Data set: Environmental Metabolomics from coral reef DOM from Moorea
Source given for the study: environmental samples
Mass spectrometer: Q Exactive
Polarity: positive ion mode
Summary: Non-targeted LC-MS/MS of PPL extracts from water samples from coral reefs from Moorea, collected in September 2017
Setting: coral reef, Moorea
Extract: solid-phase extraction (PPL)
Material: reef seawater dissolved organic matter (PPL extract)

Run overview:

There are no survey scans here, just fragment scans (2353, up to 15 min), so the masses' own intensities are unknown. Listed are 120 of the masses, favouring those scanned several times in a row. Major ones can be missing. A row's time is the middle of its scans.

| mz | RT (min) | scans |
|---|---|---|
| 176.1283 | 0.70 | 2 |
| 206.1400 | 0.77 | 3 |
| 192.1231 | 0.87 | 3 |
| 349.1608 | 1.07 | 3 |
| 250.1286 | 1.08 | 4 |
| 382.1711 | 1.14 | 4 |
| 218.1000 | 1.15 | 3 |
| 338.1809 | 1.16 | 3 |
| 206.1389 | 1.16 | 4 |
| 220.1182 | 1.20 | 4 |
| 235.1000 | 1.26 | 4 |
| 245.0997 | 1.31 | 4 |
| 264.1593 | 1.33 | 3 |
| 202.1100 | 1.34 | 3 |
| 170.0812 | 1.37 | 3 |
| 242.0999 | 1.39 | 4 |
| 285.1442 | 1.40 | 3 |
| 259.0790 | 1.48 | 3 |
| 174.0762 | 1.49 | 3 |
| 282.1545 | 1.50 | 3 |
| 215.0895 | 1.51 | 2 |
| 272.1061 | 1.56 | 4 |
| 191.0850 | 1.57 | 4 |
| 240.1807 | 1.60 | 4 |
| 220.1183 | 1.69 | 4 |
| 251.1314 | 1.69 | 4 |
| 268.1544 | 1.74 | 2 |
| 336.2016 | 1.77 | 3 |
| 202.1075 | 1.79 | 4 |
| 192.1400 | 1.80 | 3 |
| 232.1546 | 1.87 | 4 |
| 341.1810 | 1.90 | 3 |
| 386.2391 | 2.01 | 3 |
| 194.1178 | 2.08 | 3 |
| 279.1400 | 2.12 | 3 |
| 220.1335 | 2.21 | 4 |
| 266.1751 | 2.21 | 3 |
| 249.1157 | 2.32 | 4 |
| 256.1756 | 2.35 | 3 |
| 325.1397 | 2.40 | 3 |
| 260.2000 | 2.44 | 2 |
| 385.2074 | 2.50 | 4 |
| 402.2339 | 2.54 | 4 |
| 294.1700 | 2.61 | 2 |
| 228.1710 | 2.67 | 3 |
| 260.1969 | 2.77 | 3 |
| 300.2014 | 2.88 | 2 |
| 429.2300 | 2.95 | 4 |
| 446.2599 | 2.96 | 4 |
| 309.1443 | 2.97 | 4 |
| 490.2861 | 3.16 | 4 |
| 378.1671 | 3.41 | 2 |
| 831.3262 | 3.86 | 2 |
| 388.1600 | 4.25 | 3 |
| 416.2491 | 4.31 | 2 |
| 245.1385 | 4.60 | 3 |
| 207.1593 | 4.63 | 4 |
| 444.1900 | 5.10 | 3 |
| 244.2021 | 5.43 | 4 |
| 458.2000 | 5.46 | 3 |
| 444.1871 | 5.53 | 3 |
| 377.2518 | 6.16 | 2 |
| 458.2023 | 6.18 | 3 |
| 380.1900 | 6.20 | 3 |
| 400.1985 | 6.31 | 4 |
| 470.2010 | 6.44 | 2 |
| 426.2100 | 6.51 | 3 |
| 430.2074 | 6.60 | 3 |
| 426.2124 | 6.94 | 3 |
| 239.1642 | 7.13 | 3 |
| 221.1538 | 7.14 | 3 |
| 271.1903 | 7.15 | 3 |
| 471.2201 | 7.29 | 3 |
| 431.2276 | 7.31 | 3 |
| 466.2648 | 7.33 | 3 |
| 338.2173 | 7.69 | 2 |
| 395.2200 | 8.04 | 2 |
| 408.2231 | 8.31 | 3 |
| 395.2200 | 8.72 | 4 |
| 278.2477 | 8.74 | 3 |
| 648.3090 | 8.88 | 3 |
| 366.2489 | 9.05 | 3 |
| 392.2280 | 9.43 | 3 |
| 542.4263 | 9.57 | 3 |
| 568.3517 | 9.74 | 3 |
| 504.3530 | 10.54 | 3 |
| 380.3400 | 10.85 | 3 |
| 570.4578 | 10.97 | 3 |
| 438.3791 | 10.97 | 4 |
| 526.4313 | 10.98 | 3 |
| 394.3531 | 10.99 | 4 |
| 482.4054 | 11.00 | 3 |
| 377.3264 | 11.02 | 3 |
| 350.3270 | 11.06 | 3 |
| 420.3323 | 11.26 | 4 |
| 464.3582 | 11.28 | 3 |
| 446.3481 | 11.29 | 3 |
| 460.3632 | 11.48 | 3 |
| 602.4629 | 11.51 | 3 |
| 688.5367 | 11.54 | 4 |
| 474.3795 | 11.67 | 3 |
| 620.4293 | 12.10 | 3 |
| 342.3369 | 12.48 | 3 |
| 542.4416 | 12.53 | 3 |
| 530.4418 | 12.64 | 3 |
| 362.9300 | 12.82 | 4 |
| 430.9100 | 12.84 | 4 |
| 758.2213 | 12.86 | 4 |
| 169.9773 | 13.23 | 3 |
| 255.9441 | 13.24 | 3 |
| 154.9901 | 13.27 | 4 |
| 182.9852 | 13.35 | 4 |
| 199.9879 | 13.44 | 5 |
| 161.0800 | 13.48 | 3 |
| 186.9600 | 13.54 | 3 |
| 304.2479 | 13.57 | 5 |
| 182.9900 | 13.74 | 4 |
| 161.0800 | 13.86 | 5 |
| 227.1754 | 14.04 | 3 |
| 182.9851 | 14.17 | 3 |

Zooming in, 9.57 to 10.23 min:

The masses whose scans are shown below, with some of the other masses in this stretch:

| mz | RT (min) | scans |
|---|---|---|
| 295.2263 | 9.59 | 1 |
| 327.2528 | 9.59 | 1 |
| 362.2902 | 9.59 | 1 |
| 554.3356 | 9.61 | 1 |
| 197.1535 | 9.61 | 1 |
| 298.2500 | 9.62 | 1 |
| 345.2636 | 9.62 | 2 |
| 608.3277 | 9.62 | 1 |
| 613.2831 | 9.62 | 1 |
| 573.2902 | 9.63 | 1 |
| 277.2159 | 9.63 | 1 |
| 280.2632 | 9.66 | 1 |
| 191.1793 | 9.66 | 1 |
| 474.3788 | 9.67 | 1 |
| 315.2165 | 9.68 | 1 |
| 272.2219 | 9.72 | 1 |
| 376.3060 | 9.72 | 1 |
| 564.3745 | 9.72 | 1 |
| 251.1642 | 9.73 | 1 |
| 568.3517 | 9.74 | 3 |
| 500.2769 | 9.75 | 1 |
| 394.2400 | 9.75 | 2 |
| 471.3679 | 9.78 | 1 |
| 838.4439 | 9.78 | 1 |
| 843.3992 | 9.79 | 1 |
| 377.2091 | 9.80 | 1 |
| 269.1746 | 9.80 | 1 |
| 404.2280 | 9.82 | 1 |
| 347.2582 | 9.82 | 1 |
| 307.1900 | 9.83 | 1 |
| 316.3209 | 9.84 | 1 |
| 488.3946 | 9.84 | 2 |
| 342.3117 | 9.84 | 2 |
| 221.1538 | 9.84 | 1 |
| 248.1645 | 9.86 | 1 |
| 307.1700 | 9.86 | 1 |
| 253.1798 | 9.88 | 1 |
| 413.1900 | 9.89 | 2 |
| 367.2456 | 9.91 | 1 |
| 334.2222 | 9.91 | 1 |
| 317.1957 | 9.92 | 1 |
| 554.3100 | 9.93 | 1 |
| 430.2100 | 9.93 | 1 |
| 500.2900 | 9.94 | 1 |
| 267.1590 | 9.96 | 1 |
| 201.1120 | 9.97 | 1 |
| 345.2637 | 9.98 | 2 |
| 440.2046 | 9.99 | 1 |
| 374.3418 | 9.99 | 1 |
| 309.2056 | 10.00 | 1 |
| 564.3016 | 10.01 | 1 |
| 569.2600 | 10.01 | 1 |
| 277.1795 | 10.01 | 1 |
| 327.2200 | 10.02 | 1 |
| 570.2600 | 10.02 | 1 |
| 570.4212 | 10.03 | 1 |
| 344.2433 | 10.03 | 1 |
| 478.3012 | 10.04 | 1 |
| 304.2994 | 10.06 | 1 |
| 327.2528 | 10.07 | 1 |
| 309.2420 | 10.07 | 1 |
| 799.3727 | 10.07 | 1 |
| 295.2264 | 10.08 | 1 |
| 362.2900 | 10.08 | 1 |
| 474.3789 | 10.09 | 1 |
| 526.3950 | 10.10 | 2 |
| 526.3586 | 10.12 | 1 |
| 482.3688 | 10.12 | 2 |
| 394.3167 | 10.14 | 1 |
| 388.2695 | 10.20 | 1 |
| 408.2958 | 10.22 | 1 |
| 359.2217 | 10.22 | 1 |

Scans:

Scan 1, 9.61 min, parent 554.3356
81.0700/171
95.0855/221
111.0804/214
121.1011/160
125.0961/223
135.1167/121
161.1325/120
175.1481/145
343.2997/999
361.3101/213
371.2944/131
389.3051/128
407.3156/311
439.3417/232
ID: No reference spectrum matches. No confident formula. Fragments with one fitting formula: 161.1325 C12H17+, 135.1167 C10H15+, 125.0961 C8H13O+, 121.1011 C9H13+, 111.0804 C7H11O+, 95.0855 C7H11+, 81.0700 C6H9+.

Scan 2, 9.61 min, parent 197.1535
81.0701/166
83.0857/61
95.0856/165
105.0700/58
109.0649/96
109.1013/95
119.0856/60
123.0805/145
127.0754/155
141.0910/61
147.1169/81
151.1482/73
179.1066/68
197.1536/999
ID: Composition C12H21O2+; not identified further. (p = 1.00).
Peaks: 81.0701 C6H9+; 83.0857 C6H11+; 95.0856 C7H11+; 105.0700 C8H9+; 109.0649 C7H9O+ loss of C5H12O; 109.1013 C8H13+ loss of C4H8O2; 119.0856 C9H11+; 123.0805 C8H11O+ loss of C4H10O; 127.0754 C7H11O2+ loss of C5H10; 141.0910 C8H13O2+ loss of C4H8; 147.1169 C11H15+; 151.1482 C11H19+ loss of CH2O2; 197.1536 C12H21O2+ (precursor)

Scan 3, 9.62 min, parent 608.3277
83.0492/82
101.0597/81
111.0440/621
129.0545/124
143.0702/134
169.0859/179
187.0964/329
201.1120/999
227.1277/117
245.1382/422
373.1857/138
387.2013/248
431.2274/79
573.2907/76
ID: Likely formula C28H46O13 ([M+NH4]+, ion C28H50NO13+). (p = 0.99).
Peaks: 83.0492 C5H7O+; 101.0597 C5H9O2+; 111.0440 C6H7O2+; 129.0545 C6H9O3+; 143.0702 C7H11O3+; 169.0859 C9H13O3+; 187.0964 C9H15O4+; 201.1120 C10H17O4+; 227.1277 C12H19O4+; 245.1382 C12H21O5+; 373.1857 C18H29O8+; 387.2013 C19H31O8+; 431.2274 C21H35O9+; 573.2907 C28H45O12+ loss of H2O + NH3

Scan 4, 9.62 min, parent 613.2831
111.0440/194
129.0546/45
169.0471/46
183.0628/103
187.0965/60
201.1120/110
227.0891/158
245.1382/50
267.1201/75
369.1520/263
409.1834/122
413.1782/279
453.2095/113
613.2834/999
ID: Comes out with scan 3, and together they fit one molecule, C28H46O13, as [M+NH4]+ there and [M+Na]+ here. So this ion is probably C28H46NaO13+.
Peaks: 111.0440 C6H7O2+; 129.0546 C6H9O3+; 169.0471 C6H10NaO4+; 183.0628 C7H12NaO4+; 187.0965 C9H15O4+; 201.1120 C10H17O4+; 227.0891 C9H16NaO5+; 245.1382 C12H21O5+; 267.1201 C12H20NaO5+; 369.1520 C16H26NaO8+; 409.1834 C19H30NaO8+; 413.1782 C18H30NaO9+; 453.2095 C21H34NaO9+; 613.2834 C28H46NaO13+ (precursor)

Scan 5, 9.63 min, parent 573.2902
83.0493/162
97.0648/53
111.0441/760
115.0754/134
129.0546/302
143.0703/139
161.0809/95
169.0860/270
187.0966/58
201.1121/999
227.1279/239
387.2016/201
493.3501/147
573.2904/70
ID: Comes out with scan 3, and the two masses fit one molecule, C28H46O13, as [M+NH4]+ there and [M+H-H2O]+ here. Going by this scan only: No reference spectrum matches. Tentative formulas, best first: C28H45O12+ 0.83. If C28H45O12+: assigned ions: 387.2016 C19H31O8+, 227.1279 C12H19O4+, 201.1121 C10H17O4+, 187.0966 C9H15O4+, 169.0860 C9H13O3+, 161.0809 C7H13O4+, 143.0703 C7H11O3+, 129.0546 C6H9O3+, 115.0754 C6H11O2+, 111.0441 C6H7O2+, 97.0648 C6H9O+, 83.0493 C5H7O+.

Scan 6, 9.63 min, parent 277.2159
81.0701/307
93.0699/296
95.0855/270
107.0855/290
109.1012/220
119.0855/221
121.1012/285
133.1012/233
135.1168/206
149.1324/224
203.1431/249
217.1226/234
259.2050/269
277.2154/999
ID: Composition C18H29O2+; not identified further. (p = 1.00).
Peaks: 81.0701 C6H9+; 93.0699 C7H9+; 95.0855 C7H11+; 107.0855 C8H11+; 109.1012 C8H13+; 119.0855 C9H11+; 121.1012 C9H13+; 133.1012 C10H13+; 135.1168 C10H15+; 149.1324 C11H17+; 203.1431 C14H19O+ loss of C4H10O; 259.2050 C18H27O+ loss of H2O; 277.2154 C18H29O2+ (precursor)

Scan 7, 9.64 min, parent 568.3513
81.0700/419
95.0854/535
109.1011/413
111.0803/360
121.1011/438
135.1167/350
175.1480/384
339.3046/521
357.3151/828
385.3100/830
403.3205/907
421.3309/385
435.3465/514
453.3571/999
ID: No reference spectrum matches. No confident formula. Fragments with one fitting formula: 135.1167 C10H15+, 121.1011 C9H13+, 111.0803 C7H11O+, 109.1011 C8H13+, 95.0854 C7H11+, 81.0700 C6H9+.

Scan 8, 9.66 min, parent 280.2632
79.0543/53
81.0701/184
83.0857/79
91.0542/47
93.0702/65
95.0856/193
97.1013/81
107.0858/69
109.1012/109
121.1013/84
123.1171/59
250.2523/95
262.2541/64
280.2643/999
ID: Tentatively the lipid SPB 18:2;O2 (C18H35NO2, [M+H-H2O]+). (p = 0.58).
Peaks: 79.0543 C6H7+; 81.0701 C6H9+; 83.0857 C6H11+; 91.0542 C7H7+; 93.0702 C7H9+; 95.0856 C7H11+; 97.1013 C7H13+; 107.0858 C8H11+; 109.1012 C8H13+; 121.1013 C9H13+; 123.1171 C9H15+; 250.2523 C17H32N+ loss of CH2O; 280.2643 C18H34NO+ (precursor)

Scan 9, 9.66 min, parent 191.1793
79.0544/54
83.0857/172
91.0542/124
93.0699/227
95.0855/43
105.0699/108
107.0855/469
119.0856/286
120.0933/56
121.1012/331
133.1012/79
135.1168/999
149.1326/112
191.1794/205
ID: Composition C14H23+; not identified further. (p = 1.00).
Peaks: 79.0544 C6H7+; 83.0857 C6H11+; 91.0542 C7H7+; 93.0699 C7H9+ loss of C7H14; 95.0855 C7H11+ loss of C7H12; 105.0699 C8H9+ loss of C6H14; 107.0855 C8H11+ loss of C6H12; 119.0856 C9H11+ loss of C5H12; 121.1012 C9H13+ loss of C5H10; 133.1012 C10H13+ loss of C4H10; 135.1168 C10H15+ loss of C4H8; 149.1326 C11H17+ loss of C3H6; 191.1794 C14H23+ (precursor)

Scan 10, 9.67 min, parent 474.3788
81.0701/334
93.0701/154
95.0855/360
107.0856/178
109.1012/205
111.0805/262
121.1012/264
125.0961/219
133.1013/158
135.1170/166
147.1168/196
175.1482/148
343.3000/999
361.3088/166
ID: Likely formula C26H48O6 ([M+NH4]+, ion C26H52NO6+). (p = 0.98).
Peaks: 81.0701 C6H9+; 93.0701 C7H9+; 95.0855 C7H11+; 107.0856 C8H11+; 109.1012 C8H13+; 111.0805 C7H11O+; 121.1012 C9H13+; 125.0961 C8H13O+; 133.1013 C10H13+; 135.1170 C10H15+; 147.1168 C11H15+; 175.1482 C13H19+; 343.3000 C24H39O+

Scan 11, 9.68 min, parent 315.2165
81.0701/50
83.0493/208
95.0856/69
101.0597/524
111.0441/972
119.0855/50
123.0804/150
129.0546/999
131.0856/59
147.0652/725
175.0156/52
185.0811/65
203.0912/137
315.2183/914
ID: Composition C17H31O5+; not identified further. (p = 0.98).
Peaks: 81.0701 C6H9+; 83.0493 C5H7O+; 95.0856 C7H11+; 101.0597 C5H9O2+; 111.0441 C6H7O2+; 119.0855 C9H11+; 123.0804 C8H11O+; 129.0546 C6H9O3+; 131.0856 C10H11+; 147.0652 C6H11O4+; 185.0811 C9H13O4+; 203.0912 C9H15O5+; 315.2183 C17H31O5+ (precursor)

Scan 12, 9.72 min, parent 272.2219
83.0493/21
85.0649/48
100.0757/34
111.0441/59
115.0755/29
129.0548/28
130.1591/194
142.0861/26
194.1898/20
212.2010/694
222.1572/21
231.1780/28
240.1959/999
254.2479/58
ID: Composition C15H30NO3+; not identified further. (p = 1.00).
Peaks: 85.0649 C5H9O+; 111.0441 C6H7O2+; 130.1591 C8H20N+; 212.2010 C13H26NO+ loss of C2H4O2; 240.1959 C14H26NO2+ loss of CH4O

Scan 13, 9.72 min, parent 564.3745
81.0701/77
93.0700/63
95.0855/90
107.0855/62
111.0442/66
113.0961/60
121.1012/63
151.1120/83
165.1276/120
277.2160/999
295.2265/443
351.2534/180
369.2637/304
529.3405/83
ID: Likely formula C28H50O10 ([M+NH4]+, ion C28H54NO10+). (p = 0.87).
Peaks: 81.0701 C6H9+; 93.0700 C7H9+; 95.0855 C7H11+; 107.0855 C8H11+; 111.0442 C6H7O2+; 113.0961 C7H13O+; 121.1012 C9H13+; 151.1120 C10H15O+; 165.1276 C11H17O+; 277.2160 C18H29O2+; 295.2265 C18H31O3+; 369.2637 C21H37O5+

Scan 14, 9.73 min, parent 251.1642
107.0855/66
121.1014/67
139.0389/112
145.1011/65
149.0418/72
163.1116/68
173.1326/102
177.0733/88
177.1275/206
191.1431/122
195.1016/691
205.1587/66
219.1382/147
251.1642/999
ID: Likely formula C15H22O3 ([M+H]+, ion C15H23O3+). (p = 0.93).
Peaks: 107.0855 C8H11+; 121.1014 C9H13+; 139.0389 C7H7O3+; 145.1011 C11H13+; 163.1116 C11H15O+ loss of C4H8O2; 173.1326 C13H17+ loss of C2H6O3; 177.1275 C12H17O+ loss of C3H6O2; 191.1431 C13H19O+ loss of C2H4O2; 195.1016 C11H15O3+ loss of C4H8; 205.1587 C14H21O+ loss of CH2O2; 219.1382 C14H19O2+ loss of CH4O; 251.1642 C15H23O3+ (precursor)

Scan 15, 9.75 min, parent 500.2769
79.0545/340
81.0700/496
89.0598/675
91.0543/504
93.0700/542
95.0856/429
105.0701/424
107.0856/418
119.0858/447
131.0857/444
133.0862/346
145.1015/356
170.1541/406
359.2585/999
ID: lysophosphatidylethanolamine; LPE 20:5; C25H42NO7P; [M+H]+.
Peaks: 79.0545 C6H7+; 81.0700 C6H9+; 91.0543 C7H7+; 93.0700 C7H9+; 95.0856 C7H11+; 105.0701 C8H9+; 107.0856 C8H11+; 119.0858 C9H11+; 131.0857 C10H11+; 145.1015 C11H13+; 170.1541 C10H20NO+; 359.2585 C23H35O3+

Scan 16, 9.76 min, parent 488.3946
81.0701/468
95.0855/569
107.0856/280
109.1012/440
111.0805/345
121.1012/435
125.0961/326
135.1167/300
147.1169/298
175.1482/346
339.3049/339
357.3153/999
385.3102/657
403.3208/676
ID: Likely formula C27H50O6 ([M+NH4]+, ion C27H54NO6+). (p = 0.98).
Peaks: 81.0701 C6H9+; 95.0855 C7H11+; 107.0856 C8H11+; 109.1012 C8H13+; 111.0805 C7H11O+; 121.1012 C9H13+; 125.0961 C8H13O+; 135.1167 C10H15+; 147.1169 C11H15+; 175.1482 C13H19+; 339.3049 C25H39+; 357.3153 C25H41O+; 385.3102 C26H41O2+; 403.3208 C26H43O3+

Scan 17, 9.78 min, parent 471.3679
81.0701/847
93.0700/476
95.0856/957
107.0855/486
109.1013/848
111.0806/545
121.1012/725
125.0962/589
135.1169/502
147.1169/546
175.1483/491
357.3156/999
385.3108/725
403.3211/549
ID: Elutes with scan 16, and together they fit one molecule, C27H50O6, as [M+NH4]+ there and [M+H]+ here. The ion is then C27H51O6+.
Peaks: 81.0701 C6H9+; 93.0700 C7H9+; 95.0856 C7H11+; 107.0855 C8H11+; 109.1013 C8H13+; 111.0806 C7H11O+; 121.1012 C9H13+; 125.0962 C8H13O+; 135.1169 C10H15+; 147.1169 C11H15+; 175.1483 C13H19+; 357.3156 C25H41O+; 385.3108 C26H41O2+; 403.3211 C26H43O3+

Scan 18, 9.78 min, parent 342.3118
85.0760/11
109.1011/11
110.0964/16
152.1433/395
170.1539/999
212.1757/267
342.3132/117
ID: Likely formula C19H39N3O2 ([M+H]+, ion C19H40N3O2+). (p = 0.72). Likely class: Fatty Acyls.
Chance of each structure for C19H39N3O2 [M+H]+: 0.10 CCCCCCCCOC(=O)CCCCCCCCCN=C(N)N (in silico); 0.90 none of these
Peaks: 152.1433 C10H18N+; 170.1539 C10H20NO+; 212.1757 C11H22N3O+; 342.3132 C19H40N3O2+ (precursor)

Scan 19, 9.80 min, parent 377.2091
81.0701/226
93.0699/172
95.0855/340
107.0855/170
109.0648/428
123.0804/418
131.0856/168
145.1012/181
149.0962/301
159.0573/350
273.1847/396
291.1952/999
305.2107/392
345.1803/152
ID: Best ion formula, uncertain: C20H34KO4+. (p = 0.51).
Peaks: 81.0701 C6H9+; 93.0699 C7H9+; 95.0855 C7H11+; 107.0855 C8H11+; 109.0648 C7H9O+; 123.0804 C8H11O+; 131.0856 C10H11+; 145.1012 C11H13+; 149.0962 C10H13O+; 159.0573 C9H12K+; 273.1847 C18H25O2+; 291.1952 C18H27O3+; 305.2107 C19H29O3+

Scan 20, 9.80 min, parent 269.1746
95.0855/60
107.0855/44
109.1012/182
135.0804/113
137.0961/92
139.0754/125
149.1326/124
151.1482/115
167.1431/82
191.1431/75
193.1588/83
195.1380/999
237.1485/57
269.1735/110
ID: Likely formula C15H24O4 ([M+H]+, ion C15H25O4+). (p = 0.91).
Peaks: 95.0855 C7H11+; 107.0855 C8H11+; 109.1012 C8H13+; 135.0804 C9H11O+; 137.0961 C9H13O+; 139.0754 C8H11O2+; 149.1326 C11H17+; 151.1482 C11H19+; 167.1431 C11H19O+; 191.1431 C13H19O+ loss of C2H6O3; 193.1588 C13H21O+ loss of C2H4O3; 195.1380 C12H19O2+ loss of C3H6O2; 237.1485 C14H21O3+ loss of CH4O; 269.1735 C15H25O4+ (precursor)

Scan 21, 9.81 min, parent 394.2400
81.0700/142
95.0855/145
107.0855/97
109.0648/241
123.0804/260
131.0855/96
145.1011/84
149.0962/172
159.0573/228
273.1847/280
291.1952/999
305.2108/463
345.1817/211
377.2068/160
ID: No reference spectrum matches. Tentative formulas, best first: C22H36NO3S+ 0.11. Fragments with one fitting formula: 149.0962 C10H13O+, 145.1011 C11H13+, 131.0855 C10H11+, 123.0804 C8H11O+, 109.0648 C7H9O+, 107.0855 C8H11+, 95.0855 C7H11+, 81.0700 C6H9+.

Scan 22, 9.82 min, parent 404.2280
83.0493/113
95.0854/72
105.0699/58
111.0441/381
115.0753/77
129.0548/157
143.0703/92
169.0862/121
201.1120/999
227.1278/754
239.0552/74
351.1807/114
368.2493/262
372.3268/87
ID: Likely formula C19H30O8 ([M+NH4]+, ion C19H34NO8+). (p = 0.93).
Peaks: 83.0493 C5H7O+; 95.0854 C7H11+; 105.0699 C8H9+; 111.0441 C6H7O2+; 115.0753 C6H11O2+; 129.0548 C6H9O3+; 143.0703 C7H11O3+; 169.0862 C9H13O3+; 201.1120 C10H17O4+; 227.1278 C12H19O4+; 351.1807 C19H27O6+ loss of 2 H2O + NH3

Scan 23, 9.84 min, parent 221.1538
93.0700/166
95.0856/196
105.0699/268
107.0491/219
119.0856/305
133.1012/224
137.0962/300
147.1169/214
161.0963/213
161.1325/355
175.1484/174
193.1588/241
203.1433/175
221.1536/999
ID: Composition C14H21O2+; not identified further. (p = 1.00).
Peaks: 93.0700 C7H9+; 95.0856 C7H11+; 105.0699 C8H9+; 107.0491 C7H7O+; 119.0856 C9H11+; 133.1012 C10H13+ loss of C4H8O2; 137.0962 C9H13O+ loss of C5H8O; 147.1169 C11H15+ loss of C3H6O2; 161.0963 C11H13O+ loss of C3H8O; 161.1325 C12H17+ loss of C2H4O2; 175.1484 C13H19+ loss of CH2O2; 193.1588 C13H21O+ loss of CO; 203.1433 C14H19O+ loss of H2O; 221.1536 C14H21O2+ (precursor)

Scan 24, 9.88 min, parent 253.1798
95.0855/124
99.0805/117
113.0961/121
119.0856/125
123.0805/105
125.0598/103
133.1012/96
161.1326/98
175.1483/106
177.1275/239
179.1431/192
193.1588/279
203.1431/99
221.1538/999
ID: Likely formula C15H24O3 ([M+H]+, ion C15H25O3+). (p = 0.72). Likely class: Fatty Acyls.
Peaks: 95.0855 C7H11+; 99.0805 C6H11O+; 113.0961 C7H13O+; 119.0856 C9H11+; 123.0805 C8H11O+; 125.0598 C7H9O2+; 133.1012 C10H13+; 161.1326 C12H17+ loss of C3H8O3; 175.1483 C13H19+ loss of C2H6O3; 177.1275 C12H17O+ loss of C3H8O2; 179.1431 C12H19O+ loss of C3H6O2; 193.1588 C13H21O+ loss of C2H4O2; 203.1431 C14H19O+; 221.1538 C14H21O2+ loss of CH4O

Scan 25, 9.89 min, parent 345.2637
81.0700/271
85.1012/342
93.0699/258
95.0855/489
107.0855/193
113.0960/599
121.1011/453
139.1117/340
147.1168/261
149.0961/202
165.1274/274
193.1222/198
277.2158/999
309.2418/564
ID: Tentatively the lipid FA 18:1;O3 methyl ester (C19H36O5, [M+H]+). (p = 0.54).
Peaks: 81.0700 C6H9+; 85.1012 C6H13+; 93.0699 C7H9+; 95.0855 C7H11+; 107.0855 C8H11+; 113.0960 C7H13O+; 121.1011 C9H13+; 139.1117 C9H15O+; 147.1168 C11H15+; 149.0961 C10H13O+; 165.1274 C11H17O+; 277.2158 C18H29O2+; 309.2418 C19H33O3+ loss of 2 H2O

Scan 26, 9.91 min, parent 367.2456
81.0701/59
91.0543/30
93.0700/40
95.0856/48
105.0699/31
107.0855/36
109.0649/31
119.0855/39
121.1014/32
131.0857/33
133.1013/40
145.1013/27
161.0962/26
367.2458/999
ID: Comes out with scan 25, and the two masses fit one molecule, C19H36O5, as [M+H]+ there and [M+Na]+ here. Tentatively the lipid FA 18:1;O3 methyl ester (C19H36O5, [M+Na]+). Another ion of the same compound would help confirm this. (p = 0.50).
Peaks: 81.0701 C6H9+; 91.0543 C7H7+; 93.0700 C7H9+; 95.0856 C7H11+; 105.0699 C8H9+; 107.0855 C8H11+; 109.0649 C7H9O+; 119.0855 C9H11+; 121.1014 C9H13+; 131.0857 C10H11+; 133.1013 C10H13+; 145.1013 C11H13+; 161.0962 C11H13O+; 367.2458 C19H36NaO5+ (precursor)

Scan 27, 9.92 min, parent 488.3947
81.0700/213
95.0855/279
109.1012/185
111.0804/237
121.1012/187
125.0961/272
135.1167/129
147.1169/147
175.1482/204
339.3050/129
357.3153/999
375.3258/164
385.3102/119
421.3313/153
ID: Composition C27H54NO6+; not identified further. (p = 0.99).
Peaks: 81.0700 C6H9+; 95.0855 C7H11+; 109.1012 C8H13+; 111.0804 C7H11O+; 121.1012 C9H13+; 125.0961 C8H13O+; 135.1167 C10H15+; 147.1169 C11H15+; 175.1482 C13H19+; 339.3050 C25H39+; 357.3153 C25H41O+; 375.3258 C25H43O2+; 385.3102 C26H41O2+; 421.3313 C26H45O4+

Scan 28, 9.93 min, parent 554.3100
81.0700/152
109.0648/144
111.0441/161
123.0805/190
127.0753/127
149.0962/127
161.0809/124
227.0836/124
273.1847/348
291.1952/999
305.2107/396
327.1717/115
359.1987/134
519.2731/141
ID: Best ion formula, uncertain: C26H49ClNO9+. (p = 0.64).
Peaks: 81.0700 C6H9+; 109.0648 C7H9O+; 111.0441 C6H7O2+; 123.0805 C8H11O+; 127.0753 C7H11O2+; 149.0962 C10H13O+; 161.0809 C7H13O4+; 227.0836 C12H16ClO2+; 273.1847 C18H25O2+; 291.1952 C18H27O3+; 359.1987 C19H32ClO4+; 519.2731 C26H44ClO8+ loss of H2O + NH3

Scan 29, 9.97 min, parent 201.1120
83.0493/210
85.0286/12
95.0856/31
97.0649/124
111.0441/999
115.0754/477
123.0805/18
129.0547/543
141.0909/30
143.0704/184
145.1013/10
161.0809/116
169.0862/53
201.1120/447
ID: Composition C10H17O4+; not identified further. (p = 1.00).
Peaks: 83.0493 C5H7O+; 97.0649 C6H9O+; 111.0441 C6H7O2+ loss of C4H10O2; 115.0754 C6H11O2+ loss of C4H6O2; 129.0547 C6H9O3+ loss of C4H8O; 143.0704 C7H11O3+ loss of C3H6O; 161.0809 C7H13O4+ loss of C3H4; 169.0862 C9H13O3+ loss of CH4O; 201.1120 C10H17O4+ (precursor)

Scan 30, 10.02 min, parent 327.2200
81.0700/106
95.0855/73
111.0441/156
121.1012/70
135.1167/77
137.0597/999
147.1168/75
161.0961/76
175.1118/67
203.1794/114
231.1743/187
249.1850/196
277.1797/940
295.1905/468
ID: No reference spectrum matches. No confident formula. Fragments with one fitting formula: 147.1168 C11H15+, 135.1167 C10H15+, 121.1012 C9H13+, 111.0441 C6H7O2+, 95.0855 C7H11+, 81.0700 C6H9+.

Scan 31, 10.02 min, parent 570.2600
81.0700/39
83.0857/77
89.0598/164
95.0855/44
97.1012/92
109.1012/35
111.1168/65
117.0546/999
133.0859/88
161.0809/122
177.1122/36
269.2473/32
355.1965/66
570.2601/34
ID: Likely formula C26H42O12 ([M+Na]+, ion C26H42NaO12+). (p = 0.92) Likely class: Carboxylic acids and derivatives. What was isolated is the M+1 isotope of that ion.

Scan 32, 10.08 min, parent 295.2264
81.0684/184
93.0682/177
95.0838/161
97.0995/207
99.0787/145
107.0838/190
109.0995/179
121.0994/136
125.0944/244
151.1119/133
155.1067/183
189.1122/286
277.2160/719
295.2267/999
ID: Composition C18H31O3+; not identified further. This scan alone may not settle the call.

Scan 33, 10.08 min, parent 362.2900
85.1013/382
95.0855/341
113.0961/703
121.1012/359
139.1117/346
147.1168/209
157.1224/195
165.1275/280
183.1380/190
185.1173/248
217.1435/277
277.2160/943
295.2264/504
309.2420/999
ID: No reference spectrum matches. Tentative formulas, best first: C19H40NO5+ 0.88. If C19H40NO5+: assigned ions: 309.2420 C19H33O3+, 295.2264 C18H31O3+, 277.2160 C18H29O2+, 217.1435 C11H21O4+, 185.1173 C10H17O3+, 183.1380 C11H19O2+, 165.1275 C11H17O+, 157.1224 C9H17O2+, 147.1168 C11H15+, 139.1117 C9H15O+, 121.1012 C9H13+, 113.0961 C7H13O+, 95.0855 C7H11+, 85.1013 C6H13+.

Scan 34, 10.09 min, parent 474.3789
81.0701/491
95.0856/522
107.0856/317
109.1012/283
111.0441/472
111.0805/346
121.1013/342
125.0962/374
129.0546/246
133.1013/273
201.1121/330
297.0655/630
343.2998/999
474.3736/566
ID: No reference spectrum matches. No confident formula. Fragments with one fitting formula: 133.1013 C10H13+, 129.0546 C6H9O3+, 125.0962 C8H13O+, 121.1013 C9H13+, 111.0805 C7H11O+, 111.0441 C6H7O2+, 109.1012 C8H13+, 107.0856 C8H11+, 95.0856 C7H11+, 81.0701 C6H9+.

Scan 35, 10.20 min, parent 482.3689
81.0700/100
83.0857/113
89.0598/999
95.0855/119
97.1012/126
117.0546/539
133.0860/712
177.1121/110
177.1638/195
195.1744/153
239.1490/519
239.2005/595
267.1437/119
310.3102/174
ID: Likely formula C24H48O8 ([M+NH4]+, ion C24H52NO8+). (p = 1.00).
Peaks: 81.0700 C6H9+; 83.0857 C6H11+; 89.0598 C4H9O2+; 95.0855 C7H11+; 97.1012 C7H13+; 117.0546 C5H9O3+; 133.0860 C6H13O3+; 177.1121 C8H17O4+; 177.1638 C13H21+; 195.1744 C13H23O+; 239.1490 C10H23O6+; 239.2005 C15H27O2+; 267.1437 C11H23O7+

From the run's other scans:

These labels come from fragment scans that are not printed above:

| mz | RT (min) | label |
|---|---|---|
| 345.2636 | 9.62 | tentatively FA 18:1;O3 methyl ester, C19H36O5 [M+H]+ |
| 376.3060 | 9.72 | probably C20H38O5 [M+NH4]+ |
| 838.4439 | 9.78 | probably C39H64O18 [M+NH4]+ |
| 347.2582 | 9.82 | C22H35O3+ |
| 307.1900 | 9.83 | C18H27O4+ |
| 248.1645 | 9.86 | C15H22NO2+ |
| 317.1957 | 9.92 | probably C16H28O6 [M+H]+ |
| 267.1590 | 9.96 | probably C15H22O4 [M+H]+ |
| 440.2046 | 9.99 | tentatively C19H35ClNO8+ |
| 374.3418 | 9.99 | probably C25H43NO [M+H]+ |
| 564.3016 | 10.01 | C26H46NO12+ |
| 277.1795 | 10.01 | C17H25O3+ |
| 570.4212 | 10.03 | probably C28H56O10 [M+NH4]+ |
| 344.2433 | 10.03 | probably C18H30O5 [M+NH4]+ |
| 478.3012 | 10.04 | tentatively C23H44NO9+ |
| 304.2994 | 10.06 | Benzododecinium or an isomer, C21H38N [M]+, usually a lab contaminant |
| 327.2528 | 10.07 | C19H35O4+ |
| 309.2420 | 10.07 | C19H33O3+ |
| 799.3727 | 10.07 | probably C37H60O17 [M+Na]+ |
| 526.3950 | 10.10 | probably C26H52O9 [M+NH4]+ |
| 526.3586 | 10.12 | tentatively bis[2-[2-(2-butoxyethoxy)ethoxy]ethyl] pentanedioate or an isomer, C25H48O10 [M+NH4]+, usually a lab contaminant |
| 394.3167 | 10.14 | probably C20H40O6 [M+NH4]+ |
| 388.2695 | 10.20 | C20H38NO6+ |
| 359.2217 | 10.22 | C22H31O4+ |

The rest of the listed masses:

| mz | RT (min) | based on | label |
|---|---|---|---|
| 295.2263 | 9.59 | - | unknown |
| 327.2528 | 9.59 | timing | probably [M+H-H2O]+ of the molecule that gives 345.2636 (tentatively FA 18:1;O3 methyl ester) |
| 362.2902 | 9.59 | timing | probably [M+NH4]+ of the molecule that gives 345.2636 (tentatively FA 18:1;O3 methyl ester) |
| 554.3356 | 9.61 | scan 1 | unknown |
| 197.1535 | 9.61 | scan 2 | C12H21O2+ |
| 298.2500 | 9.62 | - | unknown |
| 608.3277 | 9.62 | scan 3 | probably C28H46O13 [M+NH4]+ |
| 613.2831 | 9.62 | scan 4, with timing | probably [M+Na]+ of the molecule that gives 608.3277 (C28H46O13) |
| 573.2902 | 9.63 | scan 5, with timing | probably [M+H-H2O]+ of the molecule that gives 608.3277 (C28H46O13) |
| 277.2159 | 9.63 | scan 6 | C18H29O2+ |
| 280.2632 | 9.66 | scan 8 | tentatively SPB 18:2;O2, C18H35NO2 [M+H-H2O]+ |
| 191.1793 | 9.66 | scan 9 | C14H23+ |
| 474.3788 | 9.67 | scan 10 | probably C26H48O6 [M+NH4]+ |
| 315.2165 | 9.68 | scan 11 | C17H31O5+ |
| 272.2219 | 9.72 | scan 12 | C15H30NO3+ |
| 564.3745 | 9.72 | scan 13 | probably C28H50O10 [M+NH4]+ |
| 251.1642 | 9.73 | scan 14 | probably C15H22O3 [M+H]+ |
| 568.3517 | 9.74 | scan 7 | unknown |
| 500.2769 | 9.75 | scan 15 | LPE 20:5, C25H42NO7P [M+H]+ |
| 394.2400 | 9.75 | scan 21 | unknown |
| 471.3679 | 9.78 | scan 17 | probably C27H50O6 [M+H]+ |
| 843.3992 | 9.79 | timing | probably [M+Na]+ of the molecule that gives 838.4439 (C39H64O18) |
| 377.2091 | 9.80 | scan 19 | tentatively C20H34KO4+ |
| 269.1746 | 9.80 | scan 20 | probably C15H24O4 [M+H]+ |
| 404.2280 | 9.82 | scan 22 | probably C19H30O8 [M+NH4]+ |
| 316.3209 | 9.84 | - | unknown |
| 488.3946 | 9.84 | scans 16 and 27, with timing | probably [M+NH4]+ of the molecule that gives 471.3679 (C27H50O6) |
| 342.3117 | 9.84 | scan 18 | probably C19H39N3O2 [M+H]+ |
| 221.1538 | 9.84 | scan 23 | C14H21O2+ |
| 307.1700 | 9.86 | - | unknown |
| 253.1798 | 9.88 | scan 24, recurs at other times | probably C15H24O3 [M+H]+ (perhaps background, or a peak's tail) |
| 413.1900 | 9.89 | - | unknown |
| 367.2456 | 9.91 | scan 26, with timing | probably [M+Na]+ of the molecule that gives 345.2637 (tentatively FA 18:1;O3 methyl ester) |
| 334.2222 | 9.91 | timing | probably [M+NH4]+ of the molecule that gives 317.1957 (C16H28O6) |
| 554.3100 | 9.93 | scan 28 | tentatively C26H49ClNO9+ |
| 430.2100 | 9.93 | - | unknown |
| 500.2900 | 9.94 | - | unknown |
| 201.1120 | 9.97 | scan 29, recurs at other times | C10H17O4+ (perhaps background, or a peak's tail) |
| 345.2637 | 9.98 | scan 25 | tentatively FA 18:1;O3 methyl ester, C19H36O5 [M+H]+ |
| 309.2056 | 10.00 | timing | probably [M+H-H2O]+ of the molecule that gives 344.2433 (C18H30O5) |
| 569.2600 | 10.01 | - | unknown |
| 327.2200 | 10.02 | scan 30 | unknown |
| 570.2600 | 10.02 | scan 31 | perhaps an isotope peak of C26H42NaO12+ |
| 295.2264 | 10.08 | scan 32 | probably C18H31O3+ |
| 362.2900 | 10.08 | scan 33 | unknown |
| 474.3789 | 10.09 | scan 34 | unknown |
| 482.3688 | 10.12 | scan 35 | probably C24H48O8 [M+NH4]+ |
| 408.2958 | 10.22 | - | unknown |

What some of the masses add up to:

- At 9.62 min, 3 masses probably come from one molecule, tentatively FA 18:1;O3 methyl ester (C19H36O5): 345.2636 [M+H]+, 362.2902 [M+NH4]+ and 327.2528 [M+H-H2O]+.
- At 9.62 min, 3 masses probably come from one molecule, C28H46O13: 608.3277 [M+NH4]+, 613.2831 [M+Na]+ and 573.2902 [M+H-H2O]+.
- At 9.78 min, 2 masses probably come from one molecule, C27H50O6: 471.3679 [M+H]+ and 488.3946 [M+NH4]+.
- At 9.78 min, 2 masses probably come from one molecule, C39H64O18: 838.4439 [M+NH4]+ and 843.3992 [M+Na]+.
- At 9.92 min, 2 masses probably come from one molecule, C16H28O6: 317.1957 [M+H]+ and 334.2222 [M+NH4]+.
- At 9.98 min, 2 masses probably come from one molecule, tentatively FA 18:1;O3 methyl ester (C19H36O5): 345.2637 [M+H]+ and 367.2456 [M+Na]+.
- At 10.03 min, 2 masses probably come from one molecule, C18H30O5: 344.2433 [M+NH4]+ and 309.2056 [M+H-H2O]+.